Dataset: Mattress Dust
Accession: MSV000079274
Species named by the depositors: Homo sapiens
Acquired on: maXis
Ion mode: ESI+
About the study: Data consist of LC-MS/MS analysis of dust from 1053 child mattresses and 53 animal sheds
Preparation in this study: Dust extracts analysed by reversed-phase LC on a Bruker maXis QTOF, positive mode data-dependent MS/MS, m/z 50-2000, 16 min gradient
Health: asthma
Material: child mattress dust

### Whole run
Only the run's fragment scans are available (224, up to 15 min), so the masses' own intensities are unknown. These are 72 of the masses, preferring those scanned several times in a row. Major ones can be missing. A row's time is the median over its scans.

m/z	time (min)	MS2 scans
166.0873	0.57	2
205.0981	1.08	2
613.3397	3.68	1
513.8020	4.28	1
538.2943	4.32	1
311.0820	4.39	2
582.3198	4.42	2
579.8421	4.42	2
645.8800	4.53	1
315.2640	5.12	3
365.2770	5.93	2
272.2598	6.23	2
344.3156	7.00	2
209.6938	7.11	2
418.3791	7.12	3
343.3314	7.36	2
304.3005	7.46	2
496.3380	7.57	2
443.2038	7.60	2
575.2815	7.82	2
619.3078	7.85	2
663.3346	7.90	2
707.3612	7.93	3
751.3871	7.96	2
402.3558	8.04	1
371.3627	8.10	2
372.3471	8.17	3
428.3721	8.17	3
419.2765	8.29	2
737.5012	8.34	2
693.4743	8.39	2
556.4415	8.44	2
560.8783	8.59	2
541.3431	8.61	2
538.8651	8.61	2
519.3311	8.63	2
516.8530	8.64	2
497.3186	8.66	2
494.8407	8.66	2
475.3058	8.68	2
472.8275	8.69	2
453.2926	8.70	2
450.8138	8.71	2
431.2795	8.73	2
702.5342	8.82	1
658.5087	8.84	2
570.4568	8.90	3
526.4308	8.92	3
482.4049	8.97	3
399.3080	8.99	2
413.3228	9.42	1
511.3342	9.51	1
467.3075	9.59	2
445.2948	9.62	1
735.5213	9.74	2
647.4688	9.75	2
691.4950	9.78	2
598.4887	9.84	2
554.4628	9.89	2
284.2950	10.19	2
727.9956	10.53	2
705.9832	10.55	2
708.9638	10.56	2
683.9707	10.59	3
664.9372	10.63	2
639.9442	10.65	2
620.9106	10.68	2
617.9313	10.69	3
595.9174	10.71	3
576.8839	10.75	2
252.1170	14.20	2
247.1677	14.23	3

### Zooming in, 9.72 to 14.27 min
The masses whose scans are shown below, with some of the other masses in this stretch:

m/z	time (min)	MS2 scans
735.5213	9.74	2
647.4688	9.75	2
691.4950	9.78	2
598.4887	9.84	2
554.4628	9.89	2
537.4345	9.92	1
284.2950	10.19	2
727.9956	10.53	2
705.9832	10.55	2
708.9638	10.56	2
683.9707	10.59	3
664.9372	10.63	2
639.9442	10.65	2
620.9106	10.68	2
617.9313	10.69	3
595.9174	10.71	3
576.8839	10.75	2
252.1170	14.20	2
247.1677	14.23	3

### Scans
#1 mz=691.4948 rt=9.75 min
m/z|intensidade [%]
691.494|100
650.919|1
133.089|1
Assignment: Tentative composition C35H72NaO11+. Another ion of the same compound would help confirm this.

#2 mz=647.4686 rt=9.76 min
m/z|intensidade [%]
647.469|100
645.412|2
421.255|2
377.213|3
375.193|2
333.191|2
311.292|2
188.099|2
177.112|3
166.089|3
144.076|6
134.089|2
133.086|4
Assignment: Ion C33H68NaO10+, likely [M+Na]+ of C33H68O10; structure open. Confidence 0.73.
Fragment ions:
  647.469: C33H68NaO10+ precursor
  377.213: C16H34NaO8+
  311.292: C20H39O2+
Structure candidates for C33H68O10 [M+Na]+, most likely first:
  CCCCCCCCCCCCCCCOCCOCCOCCOCCOCCOCCOCCOCCOCCO 39%
  CCCCCCCCCCCCCOCCOCCOCCOCCOCCOCCOCCOCCOCCOCC 12%
  CCCCCCCCCCCCOCC(C)OCC(C)OCC(C)OCCOCCOCCOCCOCCOCCO 5%
  other 44%

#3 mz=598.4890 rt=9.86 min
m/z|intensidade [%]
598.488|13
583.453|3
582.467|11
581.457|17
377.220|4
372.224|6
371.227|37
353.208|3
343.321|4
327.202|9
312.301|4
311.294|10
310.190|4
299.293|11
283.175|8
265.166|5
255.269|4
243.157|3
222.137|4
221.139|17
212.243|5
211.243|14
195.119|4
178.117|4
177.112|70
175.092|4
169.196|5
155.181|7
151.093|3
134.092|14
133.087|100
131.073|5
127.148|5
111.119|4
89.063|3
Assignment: [M+NH4]+ of C31H64O9; a weak lead is CCCCCCCCCCCCCCCOCCOCCOCCOCCOCCOCCOCCOCCO or something close to it. Confidence 0.51. Class: Organooxygen compounds.
Fragment ions:
  598.488: C31H68NO9+ precursor
  581.457: C31H65O9+ (loss of NH3)
  372.224: C15H34NO9+
  371.227: C16H35O9+
  327.202: C14H31O8+
  311.294: C20H39O2+
  299.293: C19H39O2+
  283.175: C12H27O7+
  265.166: C12H25O6+
  255.269: C17H35O+
  211.243: C15H31+
  195.119: C15H15+
  169.196: C12H25+
  155.181: C11H23+
  127.148: C9H19+
Structure candidates for C31H64O9 [M+NH4]+, most likely first:
  CCCCCCCCCCCCCCCOCCOCCOCCOCCOCCOCCOCCOCCO 41%
  other 59%

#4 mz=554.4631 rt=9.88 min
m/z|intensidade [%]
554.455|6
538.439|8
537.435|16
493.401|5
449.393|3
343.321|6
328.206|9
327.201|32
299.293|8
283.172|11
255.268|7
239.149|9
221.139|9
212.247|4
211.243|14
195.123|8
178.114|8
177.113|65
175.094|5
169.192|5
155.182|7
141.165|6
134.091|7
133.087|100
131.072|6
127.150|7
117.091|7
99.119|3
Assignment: [M+NH4]+ of C29H60O8; a weak lead is CCCCCCCCCCCCCCCOCCOCCOCCOCCOCCOCCOCCO or something close to it. Confidence 0.55. Class: Organooxygen compounds.
Fragment ions:
  537.435: C29H61O8+ (loss of NH3)
  327.201: C14H31O8+
  299.293: C19H39O2+
  255.268: C17H35O+
  239.149: C10H23O6+
  211.243: C15H31+
  195.123: C8H19O5+
  141.165: C10H21+
  117.091: C6H13O2+

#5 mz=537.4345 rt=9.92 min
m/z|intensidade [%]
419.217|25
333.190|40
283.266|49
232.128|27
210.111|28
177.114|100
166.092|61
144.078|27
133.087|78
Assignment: Elutes with scan 4, and the two masses fit one molecule, C29H60O8, as [M+NH4]+ there and [M+H]+ here. So this ion is probably C29H61O8+.
Fragment ions:
  283.266: C18H35O2+
Structure candidates for C29H60O8 [M+H]+, most likely first:
  CCCCCCCCCCCCCCCOCCOCCOCCOCCOCCOCCOCCO 28%
  CCCCCCCCCCCCCOCC(C)OCC(C)OCCOCCOCCOCCOCCO 3%
  other 69%

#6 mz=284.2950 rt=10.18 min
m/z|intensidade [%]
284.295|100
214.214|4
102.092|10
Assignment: [M+H]+ of C18H37NO; probably amylamine-C13:0, CCCCCCCCCCCCC(=O)NCCCCC or a near isomer. This scan alone may not settle the call. Confidence 0.75.
Fragment ions:
  284.295: C18H38NO+ precursor
  214.214: C13H28NO+ (loss of C5H10)
  102.092: C5H12NO+

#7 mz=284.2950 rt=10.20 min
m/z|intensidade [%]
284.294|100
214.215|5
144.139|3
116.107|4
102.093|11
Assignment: [M+H]+ of C18H37NO; probably amylamine-C13:0, CCCCCCCCCCCCC(=O)NCCCCC or a near isomer. Confidence 0.81.
Fragment ions:
  284.294: C18H38NO+ precursor
  214.215: C13H28NO+ (loss of C5H10)
  144.139: C8H18NO+
  116.107: C6H14NO+
  102.093: C5H12NO+

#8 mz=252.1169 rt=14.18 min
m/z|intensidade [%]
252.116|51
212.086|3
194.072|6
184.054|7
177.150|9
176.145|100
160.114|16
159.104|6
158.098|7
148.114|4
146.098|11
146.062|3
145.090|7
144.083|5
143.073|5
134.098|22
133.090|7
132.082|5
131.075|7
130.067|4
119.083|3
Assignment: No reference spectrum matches. Tentative formulas, best first: C12H18N3OS+ 0.27.

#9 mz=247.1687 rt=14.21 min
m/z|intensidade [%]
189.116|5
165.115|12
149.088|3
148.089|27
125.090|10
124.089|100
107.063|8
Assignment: Tentative composition C12H19N6+. Another ion of the same compound would help confirm this. Much of the strong signal is not assigned to this ion.

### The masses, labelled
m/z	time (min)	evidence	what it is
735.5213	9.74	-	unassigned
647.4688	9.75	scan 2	probably C33H68O10 [M+Na]+
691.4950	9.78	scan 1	tentatively C35H72NaO11+
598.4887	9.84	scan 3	tentatively CCCCCCCCCCCCCCCOCCOCCOCCOCCOCCOCCOCCOCCO or an isomer, C31H64O9 [M+NH4]+, usually a lab contaminant
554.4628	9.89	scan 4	tentatively CCCCCCCCCCCCCCCOCCOCCOCCOCCOCCOCCOCCO or an isomer, C29H60O8 [M+NH4]+, usually a lab contaminant
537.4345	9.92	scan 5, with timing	probably [M+H]+ of the molecule that gives 554.4628 (tentatively CCCCCCCCCCCCCCCOCCOCCOCCOCCOCCOCCOCCO or an isomer), usually a lab contaminant
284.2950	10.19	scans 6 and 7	likely amylamine-C13:0 or an isomer, C18H37NO [M+H]+
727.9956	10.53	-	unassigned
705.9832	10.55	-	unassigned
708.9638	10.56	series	probably a PEG-type polymer or detergent, in a series 44.026 Da apart in neutral mass
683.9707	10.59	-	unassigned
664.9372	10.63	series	probably a PEG-type polymer or detergent, in a series 44.026 Da apart in neutral mass
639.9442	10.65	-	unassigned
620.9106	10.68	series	probably a PEG-type polymer or detergent, in a series 44.026 Da apart in neutral mass
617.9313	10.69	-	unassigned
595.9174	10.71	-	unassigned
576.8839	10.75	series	probably a PEG-type polymer or detergent, in a series 44.026 Da apart in neutral mass
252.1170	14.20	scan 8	unassigned
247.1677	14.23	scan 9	tentatively C12H19N6+ (the spectrum may be mixed)

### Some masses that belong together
- At 9.89 min, 2 masses probably come from one molecule, tentatively CCCCCCCCCCCCCCCOCCOCCOCCOCCOCCOCCOCCO or an isomer (C29H60O8), usually a lab contaminant: 554.4628 [M+NH4]+ and 537.4345 [M+H]+.